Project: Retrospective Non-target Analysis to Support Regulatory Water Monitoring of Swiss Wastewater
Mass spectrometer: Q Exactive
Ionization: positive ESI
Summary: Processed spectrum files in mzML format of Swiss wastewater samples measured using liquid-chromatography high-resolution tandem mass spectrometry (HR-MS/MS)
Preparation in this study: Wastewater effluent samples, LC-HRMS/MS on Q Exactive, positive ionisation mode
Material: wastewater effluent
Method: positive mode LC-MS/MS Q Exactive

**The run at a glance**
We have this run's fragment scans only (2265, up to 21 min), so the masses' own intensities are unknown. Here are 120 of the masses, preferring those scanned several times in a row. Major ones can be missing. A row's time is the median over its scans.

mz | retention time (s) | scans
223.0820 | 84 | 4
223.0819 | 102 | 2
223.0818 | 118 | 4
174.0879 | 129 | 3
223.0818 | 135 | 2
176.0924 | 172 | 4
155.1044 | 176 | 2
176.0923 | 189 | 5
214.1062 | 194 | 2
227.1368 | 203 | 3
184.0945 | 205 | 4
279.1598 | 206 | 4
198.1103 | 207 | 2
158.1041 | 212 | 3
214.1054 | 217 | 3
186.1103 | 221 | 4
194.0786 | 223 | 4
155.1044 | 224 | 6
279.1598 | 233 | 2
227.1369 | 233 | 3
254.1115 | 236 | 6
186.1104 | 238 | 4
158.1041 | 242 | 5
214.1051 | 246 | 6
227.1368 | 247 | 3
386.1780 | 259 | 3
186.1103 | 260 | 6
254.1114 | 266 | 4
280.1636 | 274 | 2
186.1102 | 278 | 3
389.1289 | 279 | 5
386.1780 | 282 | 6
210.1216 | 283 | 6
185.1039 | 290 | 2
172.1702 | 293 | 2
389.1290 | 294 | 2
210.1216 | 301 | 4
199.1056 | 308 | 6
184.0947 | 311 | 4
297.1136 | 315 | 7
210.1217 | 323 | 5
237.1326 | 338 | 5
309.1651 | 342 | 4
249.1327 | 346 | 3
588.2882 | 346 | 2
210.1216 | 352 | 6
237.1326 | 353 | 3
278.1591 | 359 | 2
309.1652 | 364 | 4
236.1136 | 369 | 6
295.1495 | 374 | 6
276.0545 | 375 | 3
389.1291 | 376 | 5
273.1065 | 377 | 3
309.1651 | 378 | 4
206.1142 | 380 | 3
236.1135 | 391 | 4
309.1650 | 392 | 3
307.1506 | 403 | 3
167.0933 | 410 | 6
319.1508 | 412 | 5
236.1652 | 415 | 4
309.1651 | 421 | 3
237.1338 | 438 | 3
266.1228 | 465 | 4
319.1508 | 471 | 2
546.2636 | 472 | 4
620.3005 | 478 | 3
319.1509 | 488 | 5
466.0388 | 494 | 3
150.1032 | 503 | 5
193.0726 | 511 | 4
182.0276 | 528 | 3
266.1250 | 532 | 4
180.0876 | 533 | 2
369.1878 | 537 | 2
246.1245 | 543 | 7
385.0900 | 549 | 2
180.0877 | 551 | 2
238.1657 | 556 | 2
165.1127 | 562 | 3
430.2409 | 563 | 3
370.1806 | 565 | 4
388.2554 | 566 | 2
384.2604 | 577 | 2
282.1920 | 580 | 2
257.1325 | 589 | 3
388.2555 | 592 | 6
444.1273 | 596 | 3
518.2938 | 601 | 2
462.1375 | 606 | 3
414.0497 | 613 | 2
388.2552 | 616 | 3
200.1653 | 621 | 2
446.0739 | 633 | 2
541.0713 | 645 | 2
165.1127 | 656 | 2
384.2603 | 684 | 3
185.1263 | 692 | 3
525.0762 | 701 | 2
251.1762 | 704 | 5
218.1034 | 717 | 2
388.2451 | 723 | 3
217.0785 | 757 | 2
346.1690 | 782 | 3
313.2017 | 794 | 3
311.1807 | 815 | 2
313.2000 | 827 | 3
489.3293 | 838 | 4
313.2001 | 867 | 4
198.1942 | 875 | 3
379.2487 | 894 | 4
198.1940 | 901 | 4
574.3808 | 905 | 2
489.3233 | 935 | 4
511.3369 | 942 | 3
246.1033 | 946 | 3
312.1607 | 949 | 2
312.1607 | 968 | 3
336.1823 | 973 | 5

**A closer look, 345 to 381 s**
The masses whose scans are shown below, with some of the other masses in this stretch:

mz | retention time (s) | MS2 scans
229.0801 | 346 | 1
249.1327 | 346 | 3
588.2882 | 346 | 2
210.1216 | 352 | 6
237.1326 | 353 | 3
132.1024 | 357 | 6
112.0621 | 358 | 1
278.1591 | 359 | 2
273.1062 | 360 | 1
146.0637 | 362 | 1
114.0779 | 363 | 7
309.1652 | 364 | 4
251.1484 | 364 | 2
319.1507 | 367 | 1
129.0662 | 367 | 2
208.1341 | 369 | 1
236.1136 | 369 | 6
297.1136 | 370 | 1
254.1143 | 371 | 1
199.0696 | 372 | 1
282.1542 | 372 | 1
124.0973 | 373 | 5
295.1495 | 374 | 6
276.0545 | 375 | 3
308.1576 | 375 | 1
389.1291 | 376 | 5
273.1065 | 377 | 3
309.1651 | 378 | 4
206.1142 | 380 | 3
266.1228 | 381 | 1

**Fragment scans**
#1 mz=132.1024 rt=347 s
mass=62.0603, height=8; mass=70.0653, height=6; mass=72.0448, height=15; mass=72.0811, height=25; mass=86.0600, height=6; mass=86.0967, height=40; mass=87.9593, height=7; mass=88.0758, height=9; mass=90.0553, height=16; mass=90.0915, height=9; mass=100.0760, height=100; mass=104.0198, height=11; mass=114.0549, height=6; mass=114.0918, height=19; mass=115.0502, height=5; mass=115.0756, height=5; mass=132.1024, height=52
Ion C6H14NO2+, likely [M+H]+ of C6H13NO2; structure open. Confidence 0.98.
Candidates for C6H13NO2 [M+H]+, with the chance of each:
  Leucine, CC(C)CC(N)C(=O)O (13%)
  NAE 4:0, CCCC(=O)NCCO (5%)
  N-(2-hydroxyethyl)-2-methylpropanamide, CC(C)C(=O)NCCO (3%)
  something else (79%)
Peak assignments:
  62.0603: C2H8NO+ (loss of C4H6O)
  70.0653: C4H8N+ (loss of C2H6O2)
  72.0448: C3H6NO+ (loss of C3H8O)
  72.0811: C4H10N+ (loss of C2H4O2)
  86.0600: C4H8NO+ (loss of C2H6O)
  86.0967: C5H12N+ (loss of CH2O2)
  88.0758: C4H10NO+ (loss of C2H4O)
  90.0553: C3H8NO2+ (loss of C3H6)
  90.0915: C4H12NO+ (loss of C2H2O)
  100.0760: C5H10NO+ (loss of CH4O)
  114.0918: C6H12NO+ (loss of H2O)
  115.0756: C6H11O2+ (loss of NH3)
  132.1024: precursor

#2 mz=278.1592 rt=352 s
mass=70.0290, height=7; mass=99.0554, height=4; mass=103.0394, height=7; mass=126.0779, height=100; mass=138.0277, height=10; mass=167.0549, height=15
By mass alone: 103.0394 C4H7O3+, 70.0290 C3H4NO+. Formula: undetermined. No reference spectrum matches.

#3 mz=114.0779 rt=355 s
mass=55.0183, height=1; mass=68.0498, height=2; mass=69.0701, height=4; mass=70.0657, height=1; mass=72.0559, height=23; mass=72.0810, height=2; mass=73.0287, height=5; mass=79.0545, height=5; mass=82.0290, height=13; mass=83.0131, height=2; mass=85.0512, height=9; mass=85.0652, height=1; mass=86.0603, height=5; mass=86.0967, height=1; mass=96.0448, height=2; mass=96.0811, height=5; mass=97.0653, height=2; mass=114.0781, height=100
Ion C3H8N5+, likely [M+H]+ of C3H7N5; structure open.

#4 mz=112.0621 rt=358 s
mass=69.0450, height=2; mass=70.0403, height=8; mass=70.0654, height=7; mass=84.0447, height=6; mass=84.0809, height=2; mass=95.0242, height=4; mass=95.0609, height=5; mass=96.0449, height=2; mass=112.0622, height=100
[M+H]+ of C3H5N5; best candidate, uncertain: 1,3,5-Triazine-2,4-diamine, Nc1ncnc(N)n1.

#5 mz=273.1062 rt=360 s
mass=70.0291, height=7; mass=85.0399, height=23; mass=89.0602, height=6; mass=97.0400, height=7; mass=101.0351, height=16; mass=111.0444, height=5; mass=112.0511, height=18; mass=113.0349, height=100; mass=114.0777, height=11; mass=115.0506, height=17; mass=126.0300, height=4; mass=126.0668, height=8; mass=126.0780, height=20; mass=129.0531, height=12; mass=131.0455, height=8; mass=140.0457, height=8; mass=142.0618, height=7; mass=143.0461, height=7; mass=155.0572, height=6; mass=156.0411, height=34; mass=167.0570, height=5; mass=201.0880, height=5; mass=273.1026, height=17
By mass alone: 167.0570 C6H7N4O2+, 142.0618 C5H8N3O2+, 140.0457 C5H6N3O2+, 126.0668 C5H8N3O+, 115.0506 C4H7N2O2+, 112.0511 C4H6N3O+, 101.0351 C3H5N2O2+, 97.0400 C4H5N2O+, 89.0602 C4H9O2+, 85.0399 C3H5N2O+, 70.0291 C3H4NO+. Formula: undetermined. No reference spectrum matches.

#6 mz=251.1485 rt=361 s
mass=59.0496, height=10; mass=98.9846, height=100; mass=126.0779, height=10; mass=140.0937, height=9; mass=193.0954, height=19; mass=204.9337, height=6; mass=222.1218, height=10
By mass alone: 59.0496 C3H7O+. Formula: undetermined. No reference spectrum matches.

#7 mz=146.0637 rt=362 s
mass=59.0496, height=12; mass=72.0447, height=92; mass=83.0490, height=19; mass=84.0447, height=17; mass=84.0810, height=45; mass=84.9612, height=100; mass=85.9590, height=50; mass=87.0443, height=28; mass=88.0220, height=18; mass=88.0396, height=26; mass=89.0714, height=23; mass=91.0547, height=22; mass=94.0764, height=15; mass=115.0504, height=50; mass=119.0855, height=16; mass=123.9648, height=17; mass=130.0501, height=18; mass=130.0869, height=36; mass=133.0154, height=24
By mass alone: 84.0810 C5H10N+, 84.0447 C4H6NO+, 83.0490 C5H7O+, 72.0447 C3H6NO+, 59.0496 C3H7O+. Possible markers: 84.0810 (lysine or pipecolate immonium), 84.0447 (glutamate or glutamine fragment). Formula: undetermined. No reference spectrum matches.

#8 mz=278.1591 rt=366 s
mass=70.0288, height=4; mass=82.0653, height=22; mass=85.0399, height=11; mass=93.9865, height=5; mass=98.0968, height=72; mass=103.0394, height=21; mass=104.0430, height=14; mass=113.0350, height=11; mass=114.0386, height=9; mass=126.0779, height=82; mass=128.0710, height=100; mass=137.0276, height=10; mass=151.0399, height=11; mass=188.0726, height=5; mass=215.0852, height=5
By mass alone: 128.0710 C6H10NO2+, 113.0350 C4H5N2O2+, 103.0394 C4H7O3+, 98.0968 C6H12N+, 85.0399 C3H5N2O+, 82.0653 C5H8N+. Formula: undetermined. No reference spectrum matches.

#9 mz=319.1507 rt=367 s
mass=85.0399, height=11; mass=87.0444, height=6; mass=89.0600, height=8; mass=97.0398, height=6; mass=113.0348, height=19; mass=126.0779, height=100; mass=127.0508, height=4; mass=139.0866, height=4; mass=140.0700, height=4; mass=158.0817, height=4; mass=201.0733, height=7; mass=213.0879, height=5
By mass alone: 113.0348 C4H5N2O2+, 97.0398 C4H5N2O+, 89.0600 C4H9O2+, 87.0444 C4H7O2+, 85.0399 C3H5N2O+. Formula: undetermined. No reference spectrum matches.

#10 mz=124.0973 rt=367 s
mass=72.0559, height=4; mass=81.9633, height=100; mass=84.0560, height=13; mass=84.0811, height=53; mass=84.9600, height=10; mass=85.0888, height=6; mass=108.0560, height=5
Formula: undetermined. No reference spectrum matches.

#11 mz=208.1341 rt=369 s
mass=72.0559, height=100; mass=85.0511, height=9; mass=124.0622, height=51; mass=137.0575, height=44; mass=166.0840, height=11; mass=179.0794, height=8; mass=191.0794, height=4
Composition C12H18NO2+; not identified further. This scan alone may not settle the call.

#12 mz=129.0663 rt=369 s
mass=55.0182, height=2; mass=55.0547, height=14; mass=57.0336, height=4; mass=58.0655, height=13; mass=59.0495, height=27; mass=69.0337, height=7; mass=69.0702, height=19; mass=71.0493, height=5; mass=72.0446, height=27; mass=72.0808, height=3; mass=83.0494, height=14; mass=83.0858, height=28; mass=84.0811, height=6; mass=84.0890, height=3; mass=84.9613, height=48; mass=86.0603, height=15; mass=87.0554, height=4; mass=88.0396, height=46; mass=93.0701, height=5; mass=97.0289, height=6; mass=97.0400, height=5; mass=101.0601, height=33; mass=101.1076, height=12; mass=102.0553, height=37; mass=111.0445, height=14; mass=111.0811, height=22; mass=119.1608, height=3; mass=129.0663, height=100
Composition C5H9N2O2+; not identified further.

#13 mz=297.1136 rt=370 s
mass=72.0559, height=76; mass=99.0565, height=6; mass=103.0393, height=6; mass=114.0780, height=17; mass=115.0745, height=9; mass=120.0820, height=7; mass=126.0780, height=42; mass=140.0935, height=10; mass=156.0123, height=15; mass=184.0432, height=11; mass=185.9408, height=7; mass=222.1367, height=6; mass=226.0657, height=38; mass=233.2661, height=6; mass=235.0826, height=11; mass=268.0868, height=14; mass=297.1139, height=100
By mass alone: 140.0935 C5H10N5+, 103.0393 C4H7O3+, 72.0559 C2H6N3+. Ranked ion formulas (unconfirmed): C11H17N6O2S+, score 0.39. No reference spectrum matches.

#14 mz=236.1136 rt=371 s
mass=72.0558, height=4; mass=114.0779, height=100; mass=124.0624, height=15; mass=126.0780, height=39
Tentative composition C9H18NO6+. The call may need more than this one scan. Much of the strong signal is not assigned to this ion.

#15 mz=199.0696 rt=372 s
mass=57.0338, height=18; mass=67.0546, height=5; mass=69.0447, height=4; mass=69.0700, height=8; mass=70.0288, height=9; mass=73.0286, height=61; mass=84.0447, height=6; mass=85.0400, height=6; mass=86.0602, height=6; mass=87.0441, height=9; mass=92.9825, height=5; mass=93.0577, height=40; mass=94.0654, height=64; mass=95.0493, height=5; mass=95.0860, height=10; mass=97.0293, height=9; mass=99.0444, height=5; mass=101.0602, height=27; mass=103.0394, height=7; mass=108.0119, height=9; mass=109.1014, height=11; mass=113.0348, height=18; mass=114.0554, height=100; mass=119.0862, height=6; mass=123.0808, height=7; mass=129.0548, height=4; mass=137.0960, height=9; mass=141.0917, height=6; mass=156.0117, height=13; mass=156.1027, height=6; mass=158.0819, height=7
By mass alone: 114.0554 C5H8NO2+, 113.0348 C4H5N2O2+, 103.0394 C4H7O3+, 101.0602 C5H9O2+, 95.0493 C6H7O+, 87.0441 C4H7O2+, 86.0602 C4H8NO+, 85.0400 C3H5N2O+, 84.0447 C4H6NO+, 73.0286 C3H5O2+, 70.0288 C3H4NO+, 69.0700 C5H9+, 57.0338 C3H5O+. Ranked ion formulas (unconfirmed): C6H12N2NaO4+, score 0.11. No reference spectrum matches.

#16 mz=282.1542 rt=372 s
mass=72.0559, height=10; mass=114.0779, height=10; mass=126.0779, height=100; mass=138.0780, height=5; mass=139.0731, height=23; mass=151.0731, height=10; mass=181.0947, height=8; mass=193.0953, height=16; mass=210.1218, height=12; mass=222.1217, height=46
By mass alone: 72.0559 C2H6N3+. Ranked ion formulas (unconfirmed): C10H21N5NaO3+, score 0.19. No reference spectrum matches.

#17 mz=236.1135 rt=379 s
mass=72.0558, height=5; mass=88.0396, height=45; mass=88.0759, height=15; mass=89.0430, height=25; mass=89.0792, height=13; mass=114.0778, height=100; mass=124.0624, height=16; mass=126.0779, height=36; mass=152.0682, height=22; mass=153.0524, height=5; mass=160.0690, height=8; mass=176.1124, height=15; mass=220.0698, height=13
Tentative composition C9H18NO6+. This scan alone may not settle the call. Much of the strong signal is not assigned to this ion.

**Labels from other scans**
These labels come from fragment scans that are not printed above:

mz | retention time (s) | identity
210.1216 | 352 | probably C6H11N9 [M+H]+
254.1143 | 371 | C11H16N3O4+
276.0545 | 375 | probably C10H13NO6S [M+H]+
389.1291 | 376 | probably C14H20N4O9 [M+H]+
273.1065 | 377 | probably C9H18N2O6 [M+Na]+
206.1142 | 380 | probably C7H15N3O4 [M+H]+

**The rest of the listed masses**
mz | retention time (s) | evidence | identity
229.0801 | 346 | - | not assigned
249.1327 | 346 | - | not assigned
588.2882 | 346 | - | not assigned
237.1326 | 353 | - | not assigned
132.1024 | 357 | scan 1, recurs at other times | probably C6H13NO2 [M+H]+ (perhaps background, or a peak's tail)
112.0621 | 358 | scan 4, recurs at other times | tentatively 1,3,5-Triazine-2,4-diamine, C3H5N5 [M+H]+, usually a lab contaminant (perhaps background, or a peak's tail)
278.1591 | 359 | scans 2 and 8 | not assigned
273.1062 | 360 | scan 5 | not assigned
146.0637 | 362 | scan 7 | not assigned
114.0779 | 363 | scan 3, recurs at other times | probably C3H7N5 [M+H]+ (perhaps background, or a peak's tail)
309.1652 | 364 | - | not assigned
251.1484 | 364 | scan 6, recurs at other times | not assigned (perhaps background, or a peak's tail)
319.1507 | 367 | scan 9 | not assigned
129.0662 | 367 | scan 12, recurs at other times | probably C5H9N2O2+ (perhaps background, or a peak's tail)
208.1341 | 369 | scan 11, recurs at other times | probably C12H18NO2+ (perhaps background, or a peak's tail)
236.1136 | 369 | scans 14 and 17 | tentatively C9H18NO6+ (the spectrum may be mixed)
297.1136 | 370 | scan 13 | not assigned
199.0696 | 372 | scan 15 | not assigned
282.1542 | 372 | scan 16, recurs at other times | not assigned (perhaps background, or a peak's tail)
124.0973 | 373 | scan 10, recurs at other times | not assigned (perhaps background, or a peak's tail)
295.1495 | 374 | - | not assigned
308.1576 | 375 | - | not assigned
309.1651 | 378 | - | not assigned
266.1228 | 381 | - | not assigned